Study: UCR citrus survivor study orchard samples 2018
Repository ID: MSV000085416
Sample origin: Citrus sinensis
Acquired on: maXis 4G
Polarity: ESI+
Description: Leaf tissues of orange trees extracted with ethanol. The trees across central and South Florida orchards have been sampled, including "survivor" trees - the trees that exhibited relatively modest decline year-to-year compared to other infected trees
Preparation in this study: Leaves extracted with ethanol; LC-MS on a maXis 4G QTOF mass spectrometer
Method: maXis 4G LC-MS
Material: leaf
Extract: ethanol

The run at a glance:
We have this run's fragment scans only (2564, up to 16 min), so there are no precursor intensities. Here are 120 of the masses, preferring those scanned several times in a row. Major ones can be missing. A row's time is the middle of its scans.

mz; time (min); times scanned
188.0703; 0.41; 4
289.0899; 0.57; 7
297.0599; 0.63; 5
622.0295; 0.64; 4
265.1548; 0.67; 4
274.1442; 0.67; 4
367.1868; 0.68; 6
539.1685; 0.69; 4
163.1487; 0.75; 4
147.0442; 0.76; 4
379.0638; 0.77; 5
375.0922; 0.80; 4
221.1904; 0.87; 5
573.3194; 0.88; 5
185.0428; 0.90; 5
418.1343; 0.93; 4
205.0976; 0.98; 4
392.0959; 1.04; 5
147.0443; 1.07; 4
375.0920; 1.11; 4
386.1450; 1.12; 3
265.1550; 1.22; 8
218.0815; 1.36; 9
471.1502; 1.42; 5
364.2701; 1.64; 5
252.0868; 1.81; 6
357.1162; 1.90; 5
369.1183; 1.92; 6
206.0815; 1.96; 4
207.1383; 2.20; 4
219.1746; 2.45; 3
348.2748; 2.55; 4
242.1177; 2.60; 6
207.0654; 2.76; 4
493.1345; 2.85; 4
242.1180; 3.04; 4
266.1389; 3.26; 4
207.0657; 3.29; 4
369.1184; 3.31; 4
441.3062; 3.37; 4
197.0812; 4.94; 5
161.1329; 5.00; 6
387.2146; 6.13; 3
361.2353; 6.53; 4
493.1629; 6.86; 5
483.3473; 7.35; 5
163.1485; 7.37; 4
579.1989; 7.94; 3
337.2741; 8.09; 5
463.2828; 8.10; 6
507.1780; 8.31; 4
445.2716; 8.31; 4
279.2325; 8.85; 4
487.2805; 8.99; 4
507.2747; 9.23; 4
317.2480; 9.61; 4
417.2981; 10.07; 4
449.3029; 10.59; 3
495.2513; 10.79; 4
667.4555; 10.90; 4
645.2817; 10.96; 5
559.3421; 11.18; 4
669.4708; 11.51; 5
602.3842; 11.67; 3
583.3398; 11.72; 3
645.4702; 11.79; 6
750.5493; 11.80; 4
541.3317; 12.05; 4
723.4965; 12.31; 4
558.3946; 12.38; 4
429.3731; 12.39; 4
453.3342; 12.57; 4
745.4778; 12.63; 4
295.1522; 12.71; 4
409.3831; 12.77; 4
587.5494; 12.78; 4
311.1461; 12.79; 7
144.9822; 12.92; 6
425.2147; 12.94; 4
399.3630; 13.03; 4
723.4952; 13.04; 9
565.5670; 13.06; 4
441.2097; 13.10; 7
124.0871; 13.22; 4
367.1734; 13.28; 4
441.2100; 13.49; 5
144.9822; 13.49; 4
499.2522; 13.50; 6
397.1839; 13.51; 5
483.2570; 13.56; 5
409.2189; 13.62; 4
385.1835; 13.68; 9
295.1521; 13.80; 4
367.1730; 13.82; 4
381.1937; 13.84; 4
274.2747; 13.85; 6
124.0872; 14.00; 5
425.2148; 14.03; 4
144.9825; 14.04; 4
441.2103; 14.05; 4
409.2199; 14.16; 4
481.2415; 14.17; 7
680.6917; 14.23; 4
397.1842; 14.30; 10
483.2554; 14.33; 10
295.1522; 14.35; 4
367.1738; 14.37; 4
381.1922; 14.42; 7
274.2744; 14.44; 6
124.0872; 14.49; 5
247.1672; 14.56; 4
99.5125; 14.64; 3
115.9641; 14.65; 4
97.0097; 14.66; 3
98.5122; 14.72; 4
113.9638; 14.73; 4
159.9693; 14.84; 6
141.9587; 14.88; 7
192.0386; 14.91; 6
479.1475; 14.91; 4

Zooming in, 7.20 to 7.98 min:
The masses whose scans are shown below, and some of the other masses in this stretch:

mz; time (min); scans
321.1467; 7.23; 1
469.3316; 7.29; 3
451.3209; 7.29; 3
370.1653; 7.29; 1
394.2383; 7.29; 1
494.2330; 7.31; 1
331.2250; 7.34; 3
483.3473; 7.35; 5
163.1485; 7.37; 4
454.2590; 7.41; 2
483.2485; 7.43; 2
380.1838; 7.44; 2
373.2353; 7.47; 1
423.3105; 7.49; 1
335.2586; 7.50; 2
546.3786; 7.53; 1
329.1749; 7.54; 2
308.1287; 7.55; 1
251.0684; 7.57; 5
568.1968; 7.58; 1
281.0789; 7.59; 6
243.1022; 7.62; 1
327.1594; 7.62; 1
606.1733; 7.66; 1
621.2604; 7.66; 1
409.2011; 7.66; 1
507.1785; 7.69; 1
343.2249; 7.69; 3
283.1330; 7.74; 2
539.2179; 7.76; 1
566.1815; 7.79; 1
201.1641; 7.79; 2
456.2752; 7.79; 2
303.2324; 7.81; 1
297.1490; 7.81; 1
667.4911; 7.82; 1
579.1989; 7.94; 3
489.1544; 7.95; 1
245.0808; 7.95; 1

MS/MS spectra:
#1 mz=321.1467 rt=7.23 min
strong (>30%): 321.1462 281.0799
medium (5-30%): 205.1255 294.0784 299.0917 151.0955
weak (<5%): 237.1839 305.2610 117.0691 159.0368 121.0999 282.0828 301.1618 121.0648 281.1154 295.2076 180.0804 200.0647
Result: The ion is C19H22NaO3+. This ion alone may not settle the call.

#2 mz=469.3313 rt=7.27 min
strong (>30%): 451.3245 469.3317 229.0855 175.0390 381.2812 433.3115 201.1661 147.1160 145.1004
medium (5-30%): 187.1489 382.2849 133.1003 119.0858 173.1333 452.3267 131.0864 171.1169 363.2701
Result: The ion is C30H45O4+. Class: Prenol lipids.
Assigned peaks: m/z 119.0858 C9H11+; m/z 131.0864 C10H11+; m/z 133.1003 C10H13+; m/z 145.1004 C11H13+; m/z 147.1160 C11H15+; m/z 171.1169 C13H15+; m/z 173.1333 C13H17+; m/z 175.0390 C10H7O3+; m/z 187.1489 C14H19+; m/z 229.0855 C14H13O3+; m/z 433.3115 C30H41O2+ (2 H2O lost); m/z 469.3317 C30H45O4+ precursor

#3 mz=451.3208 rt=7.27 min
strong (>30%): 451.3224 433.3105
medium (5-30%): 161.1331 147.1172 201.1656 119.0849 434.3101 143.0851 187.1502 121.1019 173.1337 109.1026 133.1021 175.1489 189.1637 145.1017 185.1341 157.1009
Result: The ion is C30H43O3+.
Assigned peaks: m/z 119.0849 C9H11+; m/z 121.1019 C9H13+; m/z 133.1021 C10H13+; m/z 143.0851 C11H11+; m/z 145.1017 C11H13+; m/z 147.1172 C11H15+; m/z 157.1009 C12H13+; m/z 161.1331 C12H17+; m/z 175.1489 C13H19+; m/z 189.1637 C14H21+; m/z 433.3105 C30H41O2+ (H2O lost); m/z 451.3224 C30H43O3+ precursor

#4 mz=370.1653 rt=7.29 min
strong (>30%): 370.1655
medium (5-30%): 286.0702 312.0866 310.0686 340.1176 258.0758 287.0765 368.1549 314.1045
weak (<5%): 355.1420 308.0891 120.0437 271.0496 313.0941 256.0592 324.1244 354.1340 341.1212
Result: Ion C21H24NO5+, likely [M+H]+ of C21H23NO5; structure open.

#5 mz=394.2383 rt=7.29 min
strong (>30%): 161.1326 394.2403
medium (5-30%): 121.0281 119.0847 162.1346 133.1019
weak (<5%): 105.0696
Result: Tentative composition C25H32NO3+.
Assigned peaks: m/z 105.0696 C8H9+; m/z 119.0847 C9H11+; m/z 121.0281 C7H5O2+; m/z 133.1019 C10H13+; m/z 161.1326 C12H17+; m/z 394.2403 C25H32NO3+ precursor

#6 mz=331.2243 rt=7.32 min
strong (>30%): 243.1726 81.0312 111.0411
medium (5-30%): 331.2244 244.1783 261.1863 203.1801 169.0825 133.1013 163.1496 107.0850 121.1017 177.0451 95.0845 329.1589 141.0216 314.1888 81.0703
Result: Tentative composition C19H32NaO3+. Class: Prenol lipids.
Chance of each structure for C19H32O3 [M+Na]+: 0.23 CC1=CC2C(CC1OC(=O)C(C)C)C(C)CCC2C(C)(C)O; 0.77 none of these
Assigned peaks: m/z 81.0312 C3H6NaO+; m/z 81.0703 C6H9+; m/z 107.0850 C8H11+; m/z 111.0411 C4H8NaO2+; m/z 121.1017 C9H13+; m/z 133.1013 C10H13+ (C9H19NaO3 lost); m/z 203.1801 C15H23+ (C4H9NaO3 lost); m/z 243.1726 C15H24NaO+ (C4H8O2 lost); m/z 331.2244 C19H32NaO3+ precursor

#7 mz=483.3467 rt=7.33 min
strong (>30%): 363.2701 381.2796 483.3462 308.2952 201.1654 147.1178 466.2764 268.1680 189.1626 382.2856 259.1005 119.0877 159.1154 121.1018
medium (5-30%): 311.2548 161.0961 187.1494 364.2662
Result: The ion is C31H47O4+. This scan alone may not settle the call.

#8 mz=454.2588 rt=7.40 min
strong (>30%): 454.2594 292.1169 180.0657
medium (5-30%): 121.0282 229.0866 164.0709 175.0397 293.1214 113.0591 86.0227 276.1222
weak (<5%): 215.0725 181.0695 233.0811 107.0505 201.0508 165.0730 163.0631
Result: Tentative composition C27H36NO5+.
Assigned peaks: m/z 113.0591 C6H9O2+; m/z 121.0282 C7H5O2+; m/z 164.0709 C9H10NO2+; m/z 175.0397 C10H7O3+; m/z 180.0657 C9H10NO3+; m/z 229.0866 C14H13O3+; m/z 233.0811 C13H13O4+; m/z 454.2594 C27H36NO5+ precursor

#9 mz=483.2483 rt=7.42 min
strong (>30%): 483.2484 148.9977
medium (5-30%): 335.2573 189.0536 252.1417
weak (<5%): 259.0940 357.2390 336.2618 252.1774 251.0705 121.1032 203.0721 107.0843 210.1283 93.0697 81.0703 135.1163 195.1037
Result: [M+Na]+ of C23H41O7P; a weak lead is CCC=CCC=CCC=CCCCCCCCC(=O)OCC(O)COP(=O)(O)OCC or something close to it. Class: Glycerophospholipids.
Chance of each structure for C23H41O7P [M+Na]+: 0.43 CCC=CCC=CCC=CCCCCCCCC(=O)OCC(O)COP(=O)(O)OCC; 0.03 CCC=CCC=CCC=CCCCCCCCC(=O)OC(CO)COP(=O)(O)OCC (in silico); 0.54 none of these
Assigned peaks: m/z 81.0703 C6H9+; m/z 93.0697 C7H9+; m/z 135.1163 C10H15+; m/z 148.9977 C2H7NaO4P+; m/z 335.2573 C21H35O3+ (C2H6NaO4P lost); m/z 483.2484 C23H41NaO7P+ precursor

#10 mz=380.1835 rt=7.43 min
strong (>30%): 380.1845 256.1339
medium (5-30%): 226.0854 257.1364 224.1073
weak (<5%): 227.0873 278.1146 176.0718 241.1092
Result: Ion C21H27NNaO4+, likely [M+Na]+ of C21H27NO4; structure open. Class: Quinolines and derivatives.
Assigned peaks: m/z 224.1073 C15H14NO+ (C6H13NaO3 lost); m/z 256.1339 C16H18NO2+ (C5H9NaO2 lost); m/z 278.1146 C16H17NNaO2+ (C5H10O2 lost); m/z 380.1845 C21H27NNaO4+ precursor

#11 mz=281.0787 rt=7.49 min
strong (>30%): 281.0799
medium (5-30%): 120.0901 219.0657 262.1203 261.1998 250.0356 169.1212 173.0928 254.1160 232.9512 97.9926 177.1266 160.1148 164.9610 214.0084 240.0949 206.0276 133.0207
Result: Tentative composition C15H14NaO4+. This scan alone may not settle the call.

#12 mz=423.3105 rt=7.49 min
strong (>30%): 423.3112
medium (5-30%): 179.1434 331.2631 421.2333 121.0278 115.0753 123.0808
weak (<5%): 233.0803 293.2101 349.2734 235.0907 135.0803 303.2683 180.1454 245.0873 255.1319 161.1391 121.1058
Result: Ion C25H43O5+, likely [M+H]+ of C25H42O5; structure open.
Assigned peaks: m/z 115.0753 C6H11O2+; m/z 121.0278 C7H5O2+; m/z 123.0808 C8H11O+; m/z 135.0803 C9H11O+; m/z 179.1434 C12H19O+; m/z 303.2683 C21H35O+ (C4H8O4 lost); m/z 331.2631 C22H35O2+ (C3H8O3 lost); m/z 349.2734 C22H37O3+ (C3H6O2 lost); m/z 423.3112 C25H43O5+ precursor

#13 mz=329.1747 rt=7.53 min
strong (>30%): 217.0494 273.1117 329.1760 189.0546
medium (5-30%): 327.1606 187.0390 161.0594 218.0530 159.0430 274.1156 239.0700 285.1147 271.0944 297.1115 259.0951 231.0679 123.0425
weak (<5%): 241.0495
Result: Ion C20H25O4+, likely [M+H]+ of C20H24O4; structure open.
Assigned peaks: m/z 161.0594 C10H9O2+ (C10H16O2 lost); m/z 187.0390 C11H7O3+ (C9H18O lost); m/z 189.0546 C11H9O3+ (C9H16O lost); m/z 217.0494 C12H9O4+ (C8H16 lost); m/z 273.1117 C16H17O4+ (C4H8 lost); m/z 329.1760 C20H25O4+ precursor

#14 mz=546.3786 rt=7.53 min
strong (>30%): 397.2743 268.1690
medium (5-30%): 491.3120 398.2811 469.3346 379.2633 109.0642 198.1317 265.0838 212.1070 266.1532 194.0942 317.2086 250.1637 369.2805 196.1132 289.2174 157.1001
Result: The ion is C32H52NO6+.
Assigned peaks: m/z 109.0642 C7H9O+; m/z 196.1132 C14H14N+; m/z 212.1070 C14H14NO+; m/z 266.1532 C18H20NO+; m/z 268.1690 C18H22NO+; m/z 289.2174 C19H29O2+; m/z 369.2805 C25H37O2+ (C7H15NO4 lost); m/z 397.2743 C26H37O3+ (C6H15NO3 lost); m/z 398.2811 C26H38O3+•

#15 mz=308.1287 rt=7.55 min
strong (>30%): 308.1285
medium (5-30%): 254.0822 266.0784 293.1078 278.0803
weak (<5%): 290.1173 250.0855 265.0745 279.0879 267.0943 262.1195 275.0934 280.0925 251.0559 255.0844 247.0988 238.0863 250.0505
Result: Ion C19H18NO3+, likely [M+H]+ of C19H17NO3; structure open.

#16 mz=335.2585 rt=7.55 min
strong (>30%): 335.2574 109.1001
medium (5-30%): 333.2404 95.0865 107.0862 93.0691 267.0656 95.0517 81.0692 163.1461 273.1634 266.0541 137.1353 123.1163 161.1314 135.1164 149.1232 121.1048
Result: Tentative composition C21H35O3+.

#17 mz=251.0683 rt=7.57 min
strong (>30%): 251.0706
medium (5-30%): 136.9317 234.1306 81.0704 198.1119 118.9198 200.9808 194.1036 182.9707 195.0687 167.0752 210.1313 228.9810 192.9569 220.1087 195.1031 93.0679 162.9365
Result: Fragments with one fitting formula: 81.0704 C6H9+. No formula scored well. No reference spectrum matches.

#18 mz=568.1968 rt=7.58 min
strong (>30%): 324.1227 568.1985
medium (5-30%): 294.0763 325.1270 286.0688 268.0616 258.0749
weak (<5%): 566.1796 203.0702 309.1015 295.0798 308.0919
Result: [M+H]+ of C33H29NO8; best candidate, uncertain: Cn1c2c(OC3c4c(ccc5ccc(=O)oc45)OC(C)(C)C3O)cccc2c(=O)c2c(O)cc3c(c21)C=CC(C)(C)O3. Class: Quinolines and derivatives.
Chance of each structure for C33H29NO8 [M+H]+: 0.62 Cn1c2c(OC3c4c(ccc5ccc(=O)oc45)OC(C)(C)C3O)cccc2c(=O)c2c(O)cc3c(c21)C=CC(C)(C)O3; 0.38 none of these
Assigned peaks: m/z 203.0702 C12H11O3+; m/z 268.0616 C15H10NO4+; m/z 294.0763 C17H12NO4+; m/z 308.0919 C18H14NO4+; m/z 324.1227 C19H18NO4+; m/z 568.1985 C33H30NO8+ precursor

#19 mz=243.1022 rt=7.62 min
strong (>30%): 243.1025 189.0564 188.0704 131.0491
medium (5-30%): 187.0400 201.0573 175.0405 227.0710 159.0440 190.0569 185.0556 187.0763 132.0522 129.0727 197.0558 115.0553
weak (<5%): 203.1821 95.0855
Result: The ion is C15H15O3+. This scan alone may not settle the call.

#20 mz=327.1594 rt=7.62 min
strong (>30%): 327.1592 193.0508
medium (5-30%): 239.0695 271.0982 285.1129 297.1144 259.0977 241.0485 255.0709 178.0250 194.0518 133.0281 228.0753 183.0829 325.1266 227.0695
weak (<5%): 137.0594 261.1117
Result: The ion is C20H23O4+. This scan alone may not settle the call.

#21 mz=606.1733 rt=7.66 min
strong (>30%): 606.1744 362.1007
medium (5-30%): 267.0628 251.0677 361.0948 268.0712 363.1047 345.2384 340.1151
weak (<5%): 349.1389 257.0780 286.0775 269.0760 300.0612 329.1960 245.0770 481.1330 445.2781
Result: [M+Na]+ of C33H29NO9; a weak lead is Cn1c2c(OC3c4c(ccc5ccc(=O)oc45)OC(C)(C)C3O)c(O)ccc2c(=O)c2c(O)cc3c(c21)C=CC(C)(C)O3 or something close to it. Class: Quinolines and derivatives.
Chance of each structure for C33H29NO9 [M+Na]+: 0.18 Cn1c2c(OC3c4c(ccc5ccc(=O)oc45)OC(C)(C)C3O)c(O)ccc2c(=O)c2c(O)cc3c(c21)C=CC(C)(C)O3; 0.82 none of these
Assigned peaks: m/z 251.0677 C14H12NaO3+; m/z 257.0780 C13H14NaO4+; m/z 267.0628 C14H12NaO4+; m/z 268.0712 C14H13NaO4+•; m/z 340.1151 C17H19NNaO5+; m/z 361.0948 C21H15NO5+•; m/z 362.1007 C19H17NNaO5+; m/z 606.1744 C33H29NNaO9+ precursor

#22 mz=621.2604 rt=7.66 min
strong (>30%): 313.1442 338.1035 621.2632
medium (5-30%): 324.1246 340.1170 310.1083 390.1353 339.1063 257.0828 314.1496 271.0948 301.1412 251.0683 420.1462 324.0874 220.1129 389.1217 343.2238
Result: Tentative composition C37H37N2O7+.
Assigned peaks: m/z 220.1129 C16H14N+; m/z 257.0828 C18H11NO+•; m/z 310.1083 C18H16NO4+; m/z 313.1442 C19H21O4+; m/z 324.0874 C18H14NO5+; m/z 338.1035 C19H16NO5+; m/z 390.1353 C23H20NO5+; m/z 621.2632 C37H37N2O7+ precursor

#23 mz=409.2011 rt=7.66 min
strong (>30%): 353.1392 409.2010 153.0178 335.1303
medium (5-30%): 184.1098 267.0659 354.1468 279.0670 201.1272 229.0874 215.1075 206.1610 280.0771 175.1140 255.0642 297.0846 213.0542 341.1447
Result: Ion C25H29O5+, likely [M+H]+ of C25H28O5; structure open.
Chance of each structure for C25H28O5 [M+H]+: 0.36 Abyssinone V, CC(C)=CCc1cc(C2CC(=O)c3c(O)cc(O)cc3O2)cc(CC=C(C)C)c1O; 0.05 CC(C)=CCc1cc(C2CC(=O)c3c(O)cc(O)cc3O2)cc2c1OC(C)(C)CC2; 0.59 none of these
Assigned peaks: m/z 153.0178 C7H5O4+; m/z 201.1272 C14H17O+; m/z 213.0542 C13H9O3+ (C12H20O2 lost); m/z 215.1075 C14H15O2+ (C11H14O3 lost); m/z 267.0659 C16H11O4+ (C9H18O lost); m/z 353.1392 C21H21O5+ (C4H8 lost); m/z 354.1468 C21H22O5+•; m/z 409.2010 C25H29O5+ precursor

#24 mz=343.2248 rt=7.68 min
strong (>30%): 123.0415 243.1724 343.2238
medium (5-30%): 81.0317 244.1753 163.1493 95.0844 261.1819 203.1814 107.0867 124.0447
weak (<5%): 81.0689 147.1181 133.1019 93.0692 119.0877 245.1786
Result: Ion C20H32NaO3+, likely [M+Na]+ of C20H32O3; structure open. Class: Prenol lipids.
Assigned peaks: m/z 81.0317 C3H6NaO+; m/z 93.0692 C7H9+; m/z 123.0415 C5H8NaO2+; m/z 133.1019 C10H13+; m/z 243.1724 C15H24NaO+ (C5H8O2 lost); m/z 261.1819 C15H26NaO2+ (C5H6O lost); m/z 343.2238 C20H32NaO3+ precursor

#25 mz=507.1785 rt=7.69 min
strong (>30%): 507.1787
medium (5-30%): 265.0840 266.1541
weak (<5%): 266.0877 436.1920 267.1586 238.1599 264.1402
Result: The ion is C30H28NaO6+. Class: Coumarins and derivatives. This ion alone may not settle the call.
Assigned peaks: m/z 265.0840 C15H14NaO3+; m/z 507.1787 C30H28NaO6+ precursor

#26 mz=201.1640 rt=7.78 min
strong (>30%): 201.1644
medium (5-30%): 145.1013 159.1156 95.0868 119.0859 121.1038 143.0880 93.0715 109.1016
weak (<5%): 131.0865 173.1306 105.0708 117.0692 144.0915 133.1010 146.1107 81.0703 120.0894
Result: The ion is C15H21+.

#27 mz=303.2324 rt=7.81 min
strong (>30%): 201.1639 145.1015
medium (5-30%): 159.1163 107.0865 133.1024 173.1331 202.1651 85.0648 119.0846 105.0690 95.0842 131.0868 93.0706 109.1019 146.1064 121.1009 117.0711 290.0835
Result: The ion is C20H31O2+. Class: Prenol lipids.
Assigned peaks: m/z 85.0648 C5H9O+; m/z 93.0706 C7H9+; m/z 107.0865 C8H11+ (C12H20O2 lost); m/z 109.1019 C8H13+ (C12H18O2 lost); m/z 121.1009 C9H13+ (C11H18O2 lost); m/z 145.1015 C11H13+ (C9H18O2 lost); m/z 159.1163 C12H15+ (C8H16O2 lost); m/z 173.1331 C13H17+ (C7H14O2 lost); m/z 201.1639 C15H21+ (C5H10O2 lost)

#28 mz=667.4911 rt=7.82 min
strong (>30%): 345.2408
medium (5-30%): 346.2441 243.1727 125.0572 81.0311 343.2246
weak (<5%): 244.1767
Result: Tentative composition C40H68NaO6+.
Assigned peaks: m/z 81.0311 C3H6NaO+; m/z 125.0572 C5H10NaO2+; m/z 243.1727 C15H24NaO+; m/z 343.2246 C20H32NaO3+; m/z 345.2408 C20H34NaO3+

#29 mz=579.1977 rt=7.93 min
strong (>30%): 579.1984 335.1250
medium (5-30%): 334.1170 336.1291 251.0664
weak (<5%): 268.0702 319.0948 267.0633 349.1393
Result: Ion C33H32NaO8+, likely [M+Na]+ of C33H32O8; structure open.
Chance of each structure for C33H32O8 [M+Na]+: 0.09 C=CC(C)(C)c1c2c(c(OC3c4c(ccc5ccc(=O)oc45)OC(C)(C)C3O)c3ccc(=O)oc13)C=CC(C)(C)O2; 0.03 C=CC(C)(C)c1c2c(cc3ccc(=O)oc13)C(OC1c3c(ccc4ccc(=O)oc34)OC(C)(C)C1O)=CC(C)(C)O2; 0.88 none of these
Assigned peaks: m/z 267.0633 C14H12NaO4+; m/z 319.0948 C18H16NaO4+; m/z 334.1170 C19H19NaO4+•; m/z 335.1250 C19H20NaO4+; m/z 579.1984 C33H32NaO8+ precursor

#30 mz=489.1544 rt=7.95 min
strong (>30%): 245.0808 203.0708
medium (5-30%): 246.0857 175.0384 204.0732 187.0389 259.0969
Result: The ion is C28H25O8+. Class: Coumarins and derivatives.
Assigned peaks: m/z 175.0384 C10H7O3+; m/z 187.0389 C11H7O3+; m/z 203.0708 C12H11O3+; m/z 245.0808 C14H13O4+; m/z 259.0969 C15H15O4+

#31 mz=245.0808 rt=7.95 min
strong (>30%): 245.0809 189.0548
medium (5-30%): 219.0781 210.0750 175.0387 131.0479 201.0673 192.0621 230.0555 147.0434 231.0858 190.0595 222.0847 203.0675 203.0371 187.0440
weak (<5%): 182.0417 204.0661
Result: Tentative composition C14H13O4+.

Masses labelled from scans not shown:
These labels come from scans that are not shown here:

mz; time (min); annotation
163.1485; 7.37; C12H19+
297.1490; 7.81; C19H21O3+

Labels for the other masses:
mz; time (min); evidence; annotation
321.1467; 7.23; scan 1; probably C19H22NaO3+
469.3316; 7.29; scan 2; C30H45O4+
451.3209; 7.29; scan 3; C30H43O3+
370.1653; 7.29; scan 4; probably C21H23NO5 [M+H]+
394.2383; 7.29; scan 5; tentatively C25H32NO3+
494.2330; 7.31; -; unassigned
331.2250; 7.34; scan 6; tentatively C19H32NaO3+
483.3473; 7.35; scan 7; probably C31H47O4+
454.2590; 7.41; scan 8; tentatively C27H36NO5+
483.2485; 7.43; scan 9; tentatively CCC=CCC=CCC=CCCCCCCCC(=O)OCC(O)COP(=O)(O)OCC or an isomer, C23H41O7P [M+Na]+
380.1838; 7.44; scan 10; probably C21H27NO4 [M+Na]+
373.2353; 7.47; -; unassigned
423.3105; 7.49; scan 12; probably C25H42O5 [M+H]+
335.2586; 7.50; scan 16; tentatively C21H35O3+
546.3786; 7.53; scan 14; C32H52NO6+
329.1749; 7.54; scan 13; probably C20H24O4 [M+H]+
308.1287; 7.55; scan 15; probably C19H17NO3 [M+H]+
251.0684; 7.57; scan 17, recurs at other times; unassigned (perhaps background, or a peak's tail)
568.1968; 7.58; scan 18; tentatively Cn1c2c(OC3c4c(ccc5ccc(=O)oc45)OC(C)(C)C3O)cccc2c(=O)c2c(O)cc3c(c21)C=CC(C)(C)O3, C33H29NO8 [M+H]+
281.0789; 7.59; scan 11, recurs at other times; tentatively C15H14NaO4+ (perhaps background, or a peak's tail)
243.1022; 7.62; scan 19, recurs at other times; probably C15H15O3+ (perhaps background, or a peak's tail)
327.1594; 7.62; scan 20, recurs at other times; probably C20H23O4+ (perhaps background, or a peak's tail)
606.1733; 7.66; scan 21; tentatively Cn1c2c(OC3c4c(ccc5ccc(=O)oc45)OC(C)(C)C3O)c(O)ccc2c(=O)c2c(O)cc3c(c21)C=CC(C)(C)O3 or an isomer, C33H29NO9 [M+Na]+
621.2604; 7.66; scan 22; tentatively C37H37N2O7+
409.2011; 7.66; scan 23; probably C25H28O5 [M+H]+
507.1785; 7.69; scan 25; probably C30H28NaO6+
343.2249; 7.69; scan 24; probably C20H32O3 [M+Na]+
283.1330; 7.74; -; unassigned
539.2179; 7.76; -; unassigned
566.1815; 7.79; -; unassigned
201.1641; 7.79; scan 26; probably C15H21+
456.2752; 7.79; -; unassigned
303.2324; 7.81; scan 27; C20H31O2+
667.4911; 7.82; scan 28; tentatively C40H68NaO6+
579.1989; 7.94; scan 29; probably C33H32O8 [M+Na]+
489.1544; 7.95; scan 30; C28H25O8+
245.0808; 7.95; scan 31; tentatively C14H13O4+